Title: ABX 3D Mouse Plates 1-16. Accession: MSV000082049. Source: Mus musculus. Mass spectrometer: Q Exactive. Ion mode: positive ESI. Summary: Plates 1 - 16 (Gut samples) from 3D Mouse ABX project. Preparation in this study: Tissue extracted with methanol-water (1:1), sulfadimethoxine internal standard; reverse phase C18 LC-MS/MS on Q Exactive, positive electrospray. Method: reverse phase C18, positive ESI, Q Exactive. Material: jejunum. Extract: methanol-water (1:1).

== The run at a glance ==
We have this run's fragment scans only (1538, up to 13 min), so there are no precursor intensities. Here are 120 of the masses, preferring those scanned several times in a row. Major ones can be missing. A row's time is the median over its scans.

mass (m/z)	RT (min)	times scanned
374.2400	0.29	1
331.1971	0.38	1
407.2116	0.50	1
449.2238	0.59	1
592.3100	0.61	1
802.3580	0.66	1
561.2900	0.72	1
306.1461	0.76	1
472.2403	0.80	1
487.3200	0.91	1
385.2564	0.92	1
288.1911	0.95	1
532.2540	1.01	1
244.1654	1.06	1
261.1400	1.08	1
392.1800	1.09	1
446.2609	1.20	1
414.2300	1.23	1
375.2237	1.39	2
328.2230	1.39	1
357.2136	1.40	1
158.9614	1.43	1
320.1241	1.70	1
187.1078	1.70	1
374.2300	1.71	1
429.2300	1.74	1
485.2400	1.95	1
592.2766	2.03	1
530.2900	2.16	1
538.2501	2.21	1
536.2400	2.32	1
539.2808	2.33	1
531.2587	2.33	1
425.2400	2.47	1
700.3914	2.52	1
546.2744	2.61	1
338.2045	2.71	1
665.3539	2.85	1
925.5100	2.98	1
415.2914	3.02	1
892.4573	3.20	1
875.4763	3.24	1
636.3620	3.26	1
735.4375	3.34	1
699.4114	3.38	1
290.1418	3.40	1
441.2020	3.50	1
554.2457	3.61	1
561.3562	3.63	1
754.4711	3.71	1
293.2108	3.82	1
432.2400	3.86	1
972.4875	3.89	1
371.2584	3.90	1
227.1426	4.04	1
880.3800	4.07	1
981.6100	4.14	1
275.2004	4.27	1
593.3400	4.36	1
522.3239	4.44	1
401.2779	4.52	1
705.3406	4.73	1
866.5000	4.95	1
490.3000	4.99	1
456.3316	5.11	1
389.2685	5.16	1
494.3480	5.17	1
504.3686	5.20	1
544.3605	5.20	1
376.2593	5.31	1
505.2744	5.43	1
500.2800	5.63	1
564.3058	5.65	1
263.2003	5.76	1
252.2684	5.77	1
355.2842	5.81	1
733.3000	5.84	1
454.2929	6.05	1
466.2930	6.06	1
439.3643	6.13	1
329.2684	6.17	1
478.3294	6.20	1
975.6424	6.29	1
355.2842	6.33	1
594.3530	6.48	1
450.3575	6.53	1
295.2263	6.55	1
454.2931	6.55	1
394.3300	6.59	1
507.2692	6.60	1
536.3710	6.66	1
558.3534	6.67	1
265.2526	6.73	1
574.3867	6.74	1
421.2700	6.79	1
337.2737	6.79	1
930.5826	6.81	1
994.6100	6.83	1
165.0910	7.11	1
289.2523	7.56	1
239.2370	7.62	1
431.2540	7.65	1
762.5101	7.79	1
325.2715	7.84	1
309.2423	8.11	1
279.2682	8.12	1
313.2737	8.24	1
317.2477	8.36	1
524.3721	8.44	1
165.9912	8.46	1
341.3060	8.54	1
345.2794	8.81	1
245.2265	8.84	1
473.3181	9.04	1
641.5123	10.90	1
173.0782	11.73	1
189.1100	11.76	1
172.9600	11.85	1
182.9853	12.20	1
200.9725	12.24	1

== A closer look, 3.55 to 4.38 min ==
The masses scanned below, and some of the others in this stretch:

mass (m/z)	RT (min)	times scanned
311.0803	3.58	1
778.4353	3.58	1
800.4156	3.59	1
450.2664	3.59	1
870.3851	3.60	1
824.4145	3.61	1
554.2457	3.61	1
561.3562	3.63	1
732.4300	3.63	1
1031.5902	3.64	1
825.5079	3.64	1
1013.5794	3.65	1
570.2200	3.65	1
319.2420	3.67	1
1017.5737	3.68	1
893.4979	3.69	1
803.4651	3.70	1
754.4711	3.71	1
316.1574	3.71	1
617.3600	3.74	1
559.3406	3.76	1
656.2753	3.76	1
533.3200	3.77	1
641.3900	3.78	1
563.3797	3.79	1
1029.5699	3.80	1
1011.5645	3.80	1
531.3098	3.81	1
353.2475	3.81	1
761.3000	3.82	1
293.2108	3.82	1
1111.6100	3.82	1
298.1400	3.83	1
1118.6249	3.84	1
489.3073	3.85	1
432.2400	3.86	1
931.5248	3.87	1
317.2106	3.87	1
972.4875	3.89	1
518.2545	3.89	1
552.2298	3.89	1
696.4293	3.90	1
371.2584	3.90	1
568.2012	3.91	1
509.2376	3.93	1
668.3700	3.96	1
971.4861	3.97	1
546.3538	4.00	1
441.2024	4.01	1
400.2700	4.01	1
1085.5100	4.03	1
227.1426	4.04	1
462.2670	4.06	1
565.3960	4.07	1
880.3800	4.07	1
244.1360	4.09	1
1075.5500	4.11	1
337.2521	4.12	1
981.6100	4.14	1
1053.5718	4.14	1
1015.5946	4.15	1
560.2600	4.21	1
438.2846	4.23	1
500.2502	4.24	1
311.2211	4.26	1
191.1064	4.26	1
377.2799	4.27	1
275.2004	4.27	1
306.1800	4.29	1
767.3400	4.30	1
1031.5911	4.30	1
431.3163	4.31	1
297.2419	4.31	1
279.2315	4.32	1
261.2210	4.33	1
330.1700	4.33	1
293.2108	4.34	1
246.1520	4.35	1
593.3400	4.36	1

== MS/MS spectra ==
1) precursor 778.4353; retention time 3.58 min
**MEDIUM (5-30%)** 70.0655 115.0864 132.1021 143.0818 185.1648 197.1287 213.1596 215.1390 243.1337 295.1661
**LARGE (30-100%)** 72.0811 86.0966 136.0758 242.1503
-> Tentative composition C37H60N7O11+.
Peaks:
- 70.0655 C4H8N+
- 72.0811 C4H10N+
- 86.0966 C5H12N+
- 115.0864 C5H11N2O+
- 132.1021 C6H14NO2+
- 136.0758 C8H10NO+
- 143.0818 C6H11N2O2+
- 185.1648 C10H21N2O+
- 197.1287 C10H17N2O2+
- 213.1596 C11H21N2O2+
- 215.1390 C10H19N2O3+
- 242.1503 C11H20N3O3+
- 243.1337 C11H19N2O4+

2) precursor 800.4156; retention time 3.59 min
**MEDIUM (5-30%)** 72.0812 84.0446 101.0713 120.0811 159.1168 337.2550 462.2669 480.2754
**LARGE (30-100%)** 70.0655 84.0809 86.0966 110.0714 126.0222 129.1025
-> Tentative composition C37H59N7NaO11+. This ion alone may not settle the call.
Peaks:
- 70.0655 C4H8N+
- 72.0812 C4H10N+
- 84.0446 C4H6NO+
- 84.0809 C5H10N+
- 86.0966 C5H12N+
- 101.0713 C4H9N2O+
- 110.0714 C5H8N3+
- 120.0811 C8H10N+
- 129.1025 C6H13N2O+
- 159.1168 C12H15+
- 337.2550 C13H33N6O4+

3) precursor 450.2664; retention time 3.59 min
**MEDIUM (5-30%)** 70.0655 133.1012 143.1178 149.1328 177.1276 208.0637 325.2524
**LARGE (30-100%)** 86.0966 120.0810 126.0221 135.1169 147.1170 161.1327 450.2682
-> [M+H-2H2O]+ of C25H43NO6S; a weak lead is CC(CC(=O)NCCS(=O)(=O)O)C1CCC2C3C(O)CC4CC(O)CCC4(C)C3CCC12C or something close to it. Likely class: Steroids and steroid derivatives.
Peaks:
- 70.0655 C4H8N+
- 86.0966 C5H12N+
- 120.0810 C8H10N+
- 126.0221 C2H8NO3S+
- 133.1012 C10H13+
- 135.1169 C10H15+
- 147.1170 C11H15+
- 149.1328 C11H17+
- 161.1327 C12H17+
- 177.1276 C12H17O+
- 208.0637 C7H14NO4S+
- 325.2524 C23H33O+
- 450.2682 C25H40NO4S+ (precursor)

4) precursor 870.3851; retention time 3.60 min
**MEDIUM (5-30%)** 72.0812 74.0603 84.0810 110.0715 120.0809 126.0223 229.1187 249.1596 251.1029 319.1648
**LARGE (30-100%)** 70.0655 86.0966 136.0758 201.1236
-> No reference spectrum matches. Formula: undetermined. By mass alone: 136.0758 C8H10NO+, 120.0809 C8H10N+, 110.0715 C5H8N3+, 86.0966 C5H12N+, 84.0810 C5H10N+, 74.0603 C3H8NO+, 72.0812 C4H10N+, 70.0655 C4H8N+. Often a marker: 136.0758 (tyrosine immonium), 86.0966 (leucine or isoleucine immonium), 70.0655 (proline immonium); isomers are possible.

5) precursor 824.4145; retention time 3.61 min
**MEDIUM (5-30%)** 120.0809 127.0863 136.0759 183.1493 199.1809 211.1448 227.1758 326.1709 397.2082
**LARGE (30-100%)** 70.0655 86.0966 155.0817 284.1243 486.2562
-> Tentative composition C41H58N7O11+.
Peaks:
- 70.0655 C4H8N+
- 86.0966 C5H12N+
- 120.0809 C8H10N+
- 127.0863 C6H11N2O+
- 136.0759 C8H10NO+
- 155.0817 C7H11N2O2+
- 183.1493 C10H19N2O+
- 199.1809 C11H23N2O+
- 211.1448 C11H19N2O2+
- 227.1758 C12H23N2O2+
- 284.1243 C12H18N3O5+
- 326.1709 C15H24N3O5+
- 486.2562 C21H36N5O8+

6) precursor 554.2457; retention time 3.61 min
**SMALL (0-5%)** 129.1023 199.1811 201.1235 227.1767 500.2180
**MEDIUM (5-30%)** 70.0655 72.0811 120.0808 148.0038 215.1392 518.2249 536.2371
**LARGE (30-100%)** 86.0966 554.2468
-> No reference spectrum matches. Formula: undetermined. Losses from the precursor: H2O to 536.2371, 2 H2O to 518.2249. By mass alone: 129.1023 C6H13N2O+, 120.0808 C8H10N+, 86.0966 C5H12N+, 72.0811 C4H10N+, 70.0655 C4H8N+. Often a marker: 120.0808 (phenylalanine immonium), 86.0966 (leucine or isoleucine immonium), 70.0655 (proline immonium); isomers are possible.

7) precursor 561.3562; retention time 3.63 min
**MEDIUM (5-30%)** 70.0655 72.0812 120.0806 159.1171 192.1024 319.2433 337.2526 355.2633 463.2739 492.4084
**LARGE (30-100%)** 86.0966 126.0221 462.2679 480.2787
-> Tentative composition C28H53N2O7S+. Likely class: Steroids and steroid derivatives.
Peaks:
- 70.0655 C4H8N+
- 72.0812 C4H10N+
- 86.0966 C5H12N+
- 120.0806 C8H10N+
- 126.0221 C2H8NO3S+
- 159.1171 C12H15+
- 192.1024 C11H14NO2+
- 337.2526 C16H37N2O3S+
- 462.2679 C26H40NO4S+
- 480.2787 C26H42NO5S+
Structure candidates for C28H49NO7S [M+NH4]+, most likely first:
- CCC1C(O)C2C3CCC(C(C)CCC(=O)NCCS(=O)(=O)O)C3(C)CC(O)C2C2(C)CCC(O)CC12: 10%
- COC1(OC)CCC2(C)C(CC(O)C3C2CCC2(C)C(C(C)CCC(=O)NCCS(=O)(=O)O)CCC32)C1 (in silico): 6%
- not listed: 84%

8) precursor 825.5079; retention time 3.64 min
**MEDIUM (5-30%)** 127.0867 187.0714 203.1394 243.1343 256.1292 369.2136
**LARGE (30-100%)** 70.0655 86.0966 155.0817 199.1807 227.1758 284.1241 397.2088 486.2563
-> Tentative composition C39H69N8O11+.
Peaks:
- 70.0655 C4H8N+
- 86.0966 C5H12N+
- 127.0867 C6H11N2O+
- 155.0817 C7H11N2O2+
- 187.0714 C7H11N2O4+
- 199.1807 C11H23N2O+
- 203.1394 C9H19N2O3+
- 227.1758 C12H23N2O2+
- 243.1343 C11H19N2O4+
- 256.1292 C11H18N3O4+
- 284.1241 C12H18N3O5+
- 486.2563 C21H36N5O8+

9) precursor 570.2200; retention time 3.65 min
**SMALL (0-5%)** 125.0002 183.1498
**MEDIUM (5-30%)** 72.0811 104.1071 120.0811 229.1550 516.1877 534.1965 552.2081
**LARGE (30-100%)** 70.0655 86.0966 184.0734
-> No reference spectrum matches. Formula: undetermined. By mass alone: 120.0811 C8H10N+, 104.1071 C5H14NO+, 86.0966 C5H12N+, 72.0811 C4H10N+, 70.0655 C4H8N+. Often a marker: 70.0655 (proline immonium); isomers are possible.

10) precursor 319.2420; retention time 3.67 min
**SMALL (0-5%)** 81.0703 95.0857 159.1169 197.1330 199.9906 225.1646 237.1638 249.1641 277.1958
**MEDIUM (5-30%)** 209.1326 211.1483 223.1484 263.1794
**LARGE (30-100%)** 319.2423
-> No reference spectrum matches. Formula candidates: C24H31+, score 0.83. Under C24H31+: fragment formulas: 277.1958 C21H25+, 263.1794 C20H23+, 249.1641 C19H21+, 237.1638 C18H21+, 225.1646 C17H21+, 223.1484 C17H19+, 211.1483 C16H19+, 209.1326 C16H17+, 197.1330 C15H17+, 159.1169 C12H15+, 95.0857 C7H11+, 81.0703 C6H9+. Losses from the precursor: C3H6 to 277.1958, C4H8 to 263.1794.

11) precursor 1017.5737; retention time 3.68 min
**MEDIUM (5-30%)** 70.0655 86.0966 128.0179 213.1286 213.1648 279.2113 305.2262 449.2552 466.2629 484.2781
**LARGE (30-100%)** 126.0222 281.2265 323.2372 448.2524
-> Tentative composition C46H89N4O16S2+. This ion alone may not settle the call.
Peaks:
- 70.0655 C4H8N+
- 86.0966 C5H12N+
- 126.0222 C2H8NO3S+
- 213.1286 C15H17O+
- 213.1648 C16H21+
- 281.2265 C21H29+
- 448.2524 C25H38NO4S+
- 466.2629 C25H40NO5S+

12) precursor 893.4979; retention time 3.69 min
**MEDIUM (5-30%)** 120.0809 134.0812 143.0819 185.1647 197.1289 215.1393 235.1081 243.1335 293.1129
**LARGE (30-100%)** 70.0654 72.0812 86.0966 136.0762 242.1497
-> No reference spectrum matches. Formula: undetermined. By mass alone: 143.0819 C6H11N2O2+, 136.0762 C8H10NO+, 134.0812 C5H12NO3+, 120.0809 C8H10N+, 86.0966 C5H12N+, 72.0812 C4H10N+, 70.0654 C4H8N+. Often a marker: 136.0762 (tyrosine immonium), 120.0809 (phenylalanine immonium), 86.0966 (leucine or isoleucine immonium); isomers are possible.

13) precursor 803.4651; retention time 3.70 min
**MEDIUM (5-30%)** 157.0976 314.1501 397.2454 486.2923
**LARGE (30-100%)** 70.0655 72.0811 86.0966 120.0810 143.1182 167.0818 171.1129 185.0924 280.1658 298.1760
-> Tentative composition C39H63N8O10+.
Peaks:
- 70.0655 C4H8N+
- 72.0811 C4H10N+
- 86.0966 C5H12N+
- 120.0810 C8H10N+
- 143.1182 C7H15N2O+
- 157.0976 C7H13N2O2+
- 167.0818 C8H11N2O2+
- 171.1129 C8H15N2O2+
- 185.0924 C8H13N2O3+
- 280.1658 C14H22N3O3+
- 298.1760 C14H24N3O4+
- 314.1501 C17H20N3O3+
- 486.2923 C22H40N5O7+

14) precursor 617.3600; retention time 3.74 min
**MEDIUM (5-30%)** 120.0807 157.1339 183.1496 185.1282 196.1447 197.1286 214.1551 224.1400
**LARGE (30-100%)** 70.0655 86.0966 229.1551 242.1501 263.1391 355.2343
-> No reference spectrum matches. Formula: undetermined. By mass alone: 157.1339 C8H17N2O+, 120.0807 C8H10N+, 86.0966 C5H12N+, 70.0655 C4H8N+. Often a marker: 70.0655 (proline immonium); isomers are possible.

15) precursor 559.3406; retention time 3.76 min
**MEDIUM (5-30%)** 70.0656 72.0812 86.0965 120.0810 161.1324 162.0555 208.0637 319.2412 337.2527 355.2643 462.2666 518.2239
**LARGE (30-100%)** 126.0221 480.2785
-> Tentative composition C28H51N2O7S+.
Peaks:
- 70.0656 C4H8N+
- 72.0812 C4H10N+
- 86.0965 C5H12N+
- 120.0810 C8H10N+
- 126.0221 C2H8NO3S+
- 161.1324 C12H17+
- 162.0555 C9H8NO2+
- 208.0637 C7H14NO4S+
- 319.2412 C16H35N2O2S+
- 337.2527 C16H37N2O3S+
- 462.2666 C26H40NO4S+
- 480.2785 C26H42NO5S+
Structure candidates for C28H47NO7S [M+NH4]+, most likely first:
- CC(CCC(=O)NCCS(=O)(=O)O)C1CCC2C3C(=O)CC4CC(OCCO)CCC4(C)C3CCC12C (in silico): 11%
- not listed: 89%

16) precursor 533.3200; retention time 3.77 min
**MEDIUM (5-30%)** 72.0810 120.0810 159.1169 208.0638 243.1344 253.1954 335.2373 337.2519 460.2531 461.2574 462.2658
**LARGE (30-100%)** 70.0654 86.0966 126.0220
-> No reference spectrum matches. Formula: undetermined. By mass alone: 159.1169 C12H15+, 120.0810 C8H10N+, 86.0966 C5H12N+, 72.0810 C4H10N+, 70.0654 C4H8N+. Often a marker: 120.0810 (phenylalanine immonium), 70.0654 (proline immonium); isomers are possible.

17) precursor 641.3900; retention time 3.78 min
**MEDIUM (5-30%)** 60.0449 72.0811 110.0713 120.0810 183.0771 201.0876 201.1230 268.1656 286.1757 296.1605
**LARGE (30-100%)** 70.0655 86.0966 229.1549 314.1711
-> Likely formula C30H52N6O9 ([M+H]+, ion C30H53N6O9+).
Peaks:
- 60.0449 C2H6NO+
- 70.0655 C4H8N+
- 72.0811 C4H10N+
- 86.0966 C5H12N+
- 110.0713 C5H8N3+
- 120.0810 C8H10N+
- 183.0771 C8H11N2O3+
- 201.1230 C9H17N2O3+
- 229.1549 C11H21N2O3+
- 268.1656 C13H22N3O3+
- 286.1757 C13H24N3O4+
- 296.1605 C14H22N3O4+
- 314.1711 C14H24N3O5+

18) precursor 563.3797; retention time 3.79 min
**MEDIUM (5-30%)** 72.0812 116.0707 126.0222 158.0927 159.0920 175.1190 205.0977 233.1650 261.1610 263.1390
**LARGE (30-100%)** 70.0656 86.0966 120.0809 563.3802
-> Tentative composition C30H51N4O6+.
Peaks:
- 70.0656 C4H8N+
- 72.0812 C4H10N+
- 86.0966 C5H12N+
- 116.0707 C5H10NO2+
- 120.0809 C8H10N+
- 158.0927 C6H12N3O2+
- 159.0920 C10H11N2+
- 175.1190 C6H15N4O2+
- 205.0977 C11H13N2O2+
- 233.1650 C14H21N2O+
- 263.1390 C14H19N2O3+
- 563.3802 C30H51N4O6+ (precursor)

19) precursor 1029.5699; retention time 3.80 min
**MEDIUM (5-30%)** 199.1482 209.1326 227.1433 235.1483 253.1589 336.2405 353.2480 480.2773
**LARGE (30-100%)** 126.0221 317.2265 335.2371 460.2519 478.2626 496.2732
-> Tentative composition C52H87N2O14S2+. What was isolated is the M+2 isotope of that ion.

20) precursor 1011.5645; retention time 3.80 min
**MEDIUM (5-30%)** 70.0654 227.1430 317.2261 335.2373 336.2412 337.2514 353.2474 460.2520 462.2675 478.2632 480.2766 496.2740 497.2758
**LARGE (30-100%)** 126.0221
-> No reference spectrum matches. Formula: undetermined. By mass alone: 70.0654 C4H8N+.

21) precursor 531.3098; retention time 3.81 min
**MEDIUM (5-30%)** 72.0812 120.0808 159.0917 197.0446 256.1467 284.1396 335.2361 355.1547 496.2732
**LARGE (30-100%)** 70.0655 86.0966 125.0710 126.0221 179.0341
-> Likely formula C26H43NO7S ([M+NH4]+, ion C26H47N2O7S+). Likely class: Steroids and steroid derivatives.
Peaks:
- 70.0655 C4H8N+
- 72.0812 C4H10N+
- 86.0966 C5H12N+
- 120.0808 C8H10N+
- 125.0710 C6H9N2O+
- 126.0221 C2H8NO3S+
- 159.0917 C10H11N2+
- 179.0341 C9H7O4+
- 197.0446 C9H9O5+
- 256.1467 C17H20O2+•
- 355.1547 C13H27N2O7S+
- 496.2732 C26H42NO6S+

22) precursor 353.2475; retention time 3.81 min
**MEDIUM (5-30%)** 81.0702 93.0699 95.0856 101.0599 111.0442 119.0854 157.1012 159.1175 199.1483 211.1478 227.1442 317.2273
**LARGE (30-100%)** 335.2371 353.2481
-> The ion is C24H33O2+. Likely class: Steroids and steroid derivatives.
Peaks:
- 81.0702 C6H9+
- 93.0699 C7H9+
- 95.0856 C7H11+
- 101.0599 C5H9O2+
- 111.0442 C6H7O2+
- 119.0854 C9H11+
- 157.1012 C12H13+
- 159.1175 C12H15+
- 199.1483 C15H19+
- 211.1478 C16H19+
- 227.1442 C16H19O+
- 317.2273 C24H29+
- 335.2371 C24H31O+
- 353.2481 C24H33O2+ (precursor)

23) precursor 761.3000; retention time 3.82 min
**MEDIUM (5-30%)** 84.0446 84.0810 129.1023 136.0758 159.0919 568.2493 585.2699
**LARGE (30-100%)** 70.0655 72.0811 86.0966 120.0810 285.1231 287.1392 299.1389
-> [M+H]+ of C39H44N4O12; a weak lead is C=CC1=C(C)C(=CC2=NC(Cc3[nH]c(C=C4NC(=O)C(C)=C4C=C)c(C)c3CCC(=O)OC3OC(C(=O)O)C(O)C(O)C3O)C(CCC(=O)O)=C2C)NC1=O or something close to it.
Peaks:
- 70.0655 C4H8N+
- 72.0811 C4H10N+
- 84.0446 C4H6NO+
- 84.0810 C5H10N+
- 86.0966 C5H12N+
- 120.0810 C8H10N+
- 129.1023 C6H13N2O+
- 136.0758 C8H10NO+
- 159.0919 C10H11N2+
- 285.1231 C16H17N2O3+
- 287.1392 C16H19N2O3+
- 299.1389 C17H19N2O3+
Structure candidates for C39H44N4O12 [M+H]+, most likely first:
- C=CC1=C(C)C(=CC2=NC(Cc3[nH]c(C=C4NC(=O)C(C)=C4C=C)c(C)c3CCC(=O)OC3OC(C(=O)O)C(O)C(O)C3O)C(CCC(=O)O)=C2C)NC1=O: 24%
- Bilirubin glucuronide, C=CC1=C(C)C(=Cc2[nH]c(Cc3[nH]c(C=C4NC(=O)C(C)=C4C=C)c(C)c3CCC(=O)O)c(CCC(=O)OC3OC(C(=O)O)C(O)C(O)C3O)c2C)NC1=O: 21%
- C=CC1=C(C)C(=Cc2[nH]c(Cc3[nH]c(C=C4NC(=O)C(C)=C4C=C)c(C)c3CCC(=O)OC3C(O)C(O)OC(C(=O)O)C3O)c(CCC(=O)O)c2C)NC1=O: 4%
- C=CC1=C(C)C(=Cc2[nH]c(Cc3[nH]c(C=C4NC(=O)C(C)=C4C=C)c(C)c3CCC(=O)O)c(CCC(=O)OC3C(O)C(O)OC(C(=O)O)C3O)c2C)NC1=O: 4%
- not listed: 47%

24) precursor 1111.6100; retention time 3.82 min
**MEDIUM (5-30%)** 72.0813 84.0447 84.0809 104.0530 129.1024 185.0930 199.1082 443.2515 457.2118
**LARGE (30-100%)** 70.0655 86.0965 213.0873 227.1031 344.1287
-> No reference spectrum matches. Formula: undetermined. By mass alone: 129.1024 C6H13N2O+, 86.0965 C5H12N+, 84.0809 C5H10N+, 84.0447 C4H6NO+, 72.0813 C4H10N+, 70.0655 C4H8N+. Often a marker: 86.0965 (leucine or isoleucine immonium), 84.0809 (lysine or pipecolate immonium), 70.0655 (proline immonium); isomers are possible.

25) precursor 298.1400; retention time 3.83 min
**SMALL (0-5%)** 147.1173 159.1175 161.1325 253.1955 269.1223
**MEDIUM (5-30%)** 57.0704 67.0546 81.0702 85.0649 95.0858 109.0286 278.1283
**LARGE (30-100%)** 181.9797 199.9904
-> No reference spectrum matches. Formula: undetermined. By mass alone: 109.0286 C6H5O2+, 95.0858 C7H11+, 85.0649 C5H9O+, 81.0702 C6H9+, 67.0546 C5H7+, 57.0704 C4H9+.

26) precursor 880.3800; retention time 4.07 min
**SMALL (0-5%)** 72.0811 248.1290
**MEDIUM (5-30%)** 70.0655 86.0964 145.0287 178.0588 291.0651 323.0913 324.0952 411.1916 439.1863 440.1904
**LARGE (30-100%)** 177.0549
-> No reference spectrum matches. Formula: undetermined. By mass alone: 86.0964 C5H12N+, 70.0655 C4H8N+.

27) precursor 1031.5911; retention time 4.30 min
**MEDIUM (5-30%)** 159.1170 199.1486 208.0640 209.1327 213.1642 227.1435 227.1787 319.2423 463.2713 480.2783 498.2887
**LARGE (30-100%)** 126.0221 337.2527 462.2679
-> The ion is C52H91N2O14S2+. Likely class: Steroids and steroid derivatives.
Peaks:
- 126.0221 C2H8NO3S+
- 159.1170 C12H15+
- 199.1486 C15H19+
- 208.0640 C7H14NO4S+
- 213.1642 C16H21+
- 227.1435 C16H19O+
- 227.1787 C17H23+
- 462.2679 C26H40NO4S+
- 480.2783 C26H42NO5S+
- 498.2887 C26H44NO6S+

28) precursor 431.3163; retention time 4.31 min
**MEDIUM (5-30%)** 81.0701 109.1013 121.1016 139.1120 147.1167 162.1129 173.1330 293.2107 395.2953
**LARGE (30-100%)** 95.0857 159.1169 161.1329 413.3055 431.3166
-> Level 4: C27H43O4+.
Peaks:
- 81.0701 C6H9+
- 95.0857 C7H11+
- 109.1013 C8H13+
- 121.1016 C9H13+
- 139.1120 C9H15O+
- 147.1167 C11H15+
- 159.1169 C12H15+
- 161.1329 C12H17+
- 173.1330 C13H17+
- 293.2107 C18H29O3+
- 395.2953 C27H39O2+
- 413.3055 C27H41O3+
- 431.3166 C27H43O4+ (precursor)

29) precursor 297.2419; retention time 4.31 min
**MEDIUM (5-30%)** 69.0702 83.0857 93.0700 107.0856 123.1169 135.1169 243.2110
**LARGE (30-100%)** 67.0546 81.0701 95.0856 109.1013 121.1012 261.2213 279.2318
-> The ion is C18H33O3+.
Peaks:
- 67.0546 C5H7+
- 69.0702 C5H9+
- 81.0701 C6H9+
- 83.0857 C6H11+
- 93.0700 C7H9+
- 95.0856 C7H11+
- 107.0856 C8H11+
- 109.1013 C8H13+
- 121.1012 C9H13+
- 123.1169 C9H15+
- 135.1169 C10H15+
- 243.2110 C18H27+
- 261.2213 C18H29O+
- 279.2318 C18H31O2+

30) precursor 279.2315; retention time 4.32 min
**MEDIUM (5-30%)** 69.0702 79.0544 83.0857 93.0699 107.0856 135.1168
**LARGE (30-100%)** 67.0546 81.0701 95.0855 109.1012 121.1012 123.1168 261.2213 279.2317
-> The ion is C18H31O2+. Likely class: Fatty Acyls.
Peaks:
- 67.0546 C5H7+
- 69.0702 C5H9+
- 79.0544 C6H7+
- 81.0701 C6H9+
- 83.0857 C6H11+
- 93.0699 C7H9+
- 95.0855 C7H11+
- 107.0856 C8H11+
- 109.1012 C8H13+
- 121.1012 C9H13+
- 123.1168 C9H15+
- 135.1168 C10H15+
- 261.2213 C18H29O+
- 279.2317 C18H31O2+ (precursor)

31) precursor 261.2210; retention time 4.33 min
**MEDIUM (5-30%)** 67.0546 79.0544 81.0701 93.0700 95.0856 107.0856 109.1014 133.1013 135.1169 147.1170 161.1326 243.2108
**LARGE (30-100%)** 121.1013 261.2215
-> The ion is C18H29O+.
Peaks:
- 67.0546 C5H7+
- 79.0544 C6H7+
- 81.0701 C6H9+
- 93.0700 C7H9+
- 95.0856 C7H11+
- 107.0856 C8H11+
- 109.1014 C8H13+
- 121.1013 C9H13+
- 133.1013 C10H13+
- 135.1169 C10H15+
- 147.1170 C11H15+
- 161.1326 C12H17+
- 243.2108 C18H27+
- 261.2215 C18H29O+ (precursor)

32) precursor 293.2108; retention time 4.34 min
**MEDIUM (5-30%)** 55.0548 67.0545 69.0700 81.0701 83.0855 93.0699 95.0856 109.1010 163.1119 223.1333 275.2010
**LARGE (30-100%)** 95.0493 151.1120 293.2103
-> The ion is C18H29O3+.
Peaks:
- 55.0548 C4H7+
- 67.0545 C5H7+
- 69.0700 C5H9+
- 81.0701 C6H9+
- 83.0855 C6H11+
- 93.0699 C7H9+
- 95.0493 C6H7O+
- 95.0856 C7H11+
- 109.1010 C8H13+
- 151.1120 C10H15O+
- 163.1119 C11H15O+
- 223.1333 C13H19O3+
- 275.2010 C18H27O2+
- 293.2103 C18H29O3+ (precursor)

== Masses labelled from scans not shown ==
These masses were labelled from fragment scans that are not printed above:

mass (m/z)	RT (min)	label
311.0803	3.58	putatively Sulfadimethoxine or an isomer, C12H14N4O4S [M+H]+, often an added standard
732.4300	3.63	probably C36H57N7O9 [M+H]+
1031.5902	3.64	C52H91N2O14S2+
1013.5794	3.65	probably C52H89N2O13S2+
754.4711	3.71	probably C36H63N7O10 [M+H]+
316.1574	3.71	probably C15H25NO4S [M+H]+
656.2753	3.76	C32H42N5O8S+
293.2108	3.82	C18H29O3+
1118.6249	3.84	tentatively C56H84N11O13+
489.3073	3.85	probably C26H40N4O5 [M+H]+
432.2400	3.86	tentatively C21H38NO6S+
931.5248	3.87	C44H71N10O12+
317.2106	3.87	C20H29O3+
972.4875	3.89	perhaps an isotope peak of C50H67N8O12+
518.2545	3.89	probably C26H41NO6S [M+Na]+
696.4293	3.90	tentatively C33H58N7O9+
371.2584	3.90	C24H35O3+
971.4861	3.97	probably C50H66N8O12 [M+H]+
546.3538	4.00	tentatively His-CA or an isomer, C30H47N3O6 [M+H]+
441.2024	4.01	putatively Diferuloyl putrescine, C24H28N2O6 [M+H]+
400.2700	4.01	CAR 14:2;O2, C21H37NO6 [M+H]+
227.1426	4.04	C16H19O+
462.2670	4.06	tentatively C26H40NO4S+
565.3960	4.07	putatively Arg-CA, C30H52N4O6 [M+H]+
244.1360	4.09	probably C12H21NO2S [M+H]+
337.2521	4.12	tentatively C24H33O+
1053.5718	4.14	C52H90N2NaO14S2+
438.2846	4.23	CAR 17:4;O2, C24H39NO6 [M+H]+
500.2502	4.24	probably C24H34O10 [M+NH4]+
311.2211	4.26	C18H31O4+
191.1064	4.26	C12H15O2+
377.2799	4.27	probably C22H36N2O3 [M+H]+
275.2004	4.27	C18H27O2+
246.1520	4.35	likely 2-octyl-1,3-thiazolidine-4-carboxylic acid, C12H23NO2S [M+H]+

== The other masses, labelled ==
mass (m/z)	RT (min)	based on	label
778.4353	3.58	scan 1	tentatively C37H60N7O11+
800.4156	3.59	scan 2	tentatively C37H59N7NaO11+
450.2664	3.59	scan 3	tentatively CC(CC(=O)NCCS(=O)(=O)O)C1CCC2C3C(O)CC4CC(O)CCC4(C)C3CCC12C or an isomer, C25H43NO6S [M+H-2H2O]+
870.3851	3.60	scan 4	unassigned
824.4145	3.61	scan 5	tentatively C41H58N7O11+
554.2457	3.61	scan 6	unassigned
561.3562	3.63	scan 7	tentatively C28H53N2O7S+
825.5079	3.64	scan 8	tentatively C39H69N8O11+
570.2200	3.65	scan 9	unassigned
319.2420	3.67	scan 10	unassigned
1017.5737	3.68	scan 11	tentatively C46H89N4O16S2+
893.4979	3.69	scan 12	unassigned
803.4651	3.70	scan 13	tentatively C39H63N8O10+
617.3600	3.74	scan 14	unassigned
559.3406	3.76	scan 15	tentatively C28H51N2O7S+
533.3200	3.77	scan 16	unassigned
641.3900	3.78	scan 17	probably C30H52N6O9 [M+H]+
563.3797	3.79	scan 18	tentatively C30H51N4O6+
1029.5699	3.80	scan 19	perhaps an isotope peak of C52H87N2O14S2+
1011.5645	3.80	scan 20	unassigned
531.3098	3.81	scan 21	probably C26H43NO7S [M+NH4]+
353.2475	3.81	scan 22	C24H33O2+
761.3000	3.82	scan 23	tentatively C=CC1=C(C)C(=CC2=NC(Cc3[nH]c(C=C4NC(=O)C(C)=C4C=C)c(C)c3CCC(=O)OC3OC(C(=O)O)C(O)C(O)C3O)C(CCC(=O)O)=C2C)NC1=O or an isomer, C39H44N4O12 [M+H]+
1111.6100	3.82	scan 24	unassigned
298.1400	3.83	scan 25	unassigned
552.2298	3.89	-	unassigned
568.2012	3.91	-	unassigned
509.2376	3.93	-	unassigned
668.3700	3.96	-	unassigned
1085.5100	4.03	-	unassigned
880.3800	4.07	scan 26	unassigned
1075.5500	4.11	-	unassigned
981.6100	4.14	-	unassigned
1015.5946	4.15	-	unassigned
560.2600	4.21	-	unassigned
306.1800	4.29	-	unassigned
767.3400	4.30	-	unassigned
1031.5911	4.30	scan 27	C52H91N2O14S2+
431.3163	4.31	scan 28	C27H43O4+
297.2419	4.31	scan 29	C18H33O3+
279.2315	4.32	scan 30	C18H31O2+
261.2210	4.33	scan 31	C18H29O+
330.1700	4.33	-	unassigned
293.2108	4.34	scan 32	C18H29O3+
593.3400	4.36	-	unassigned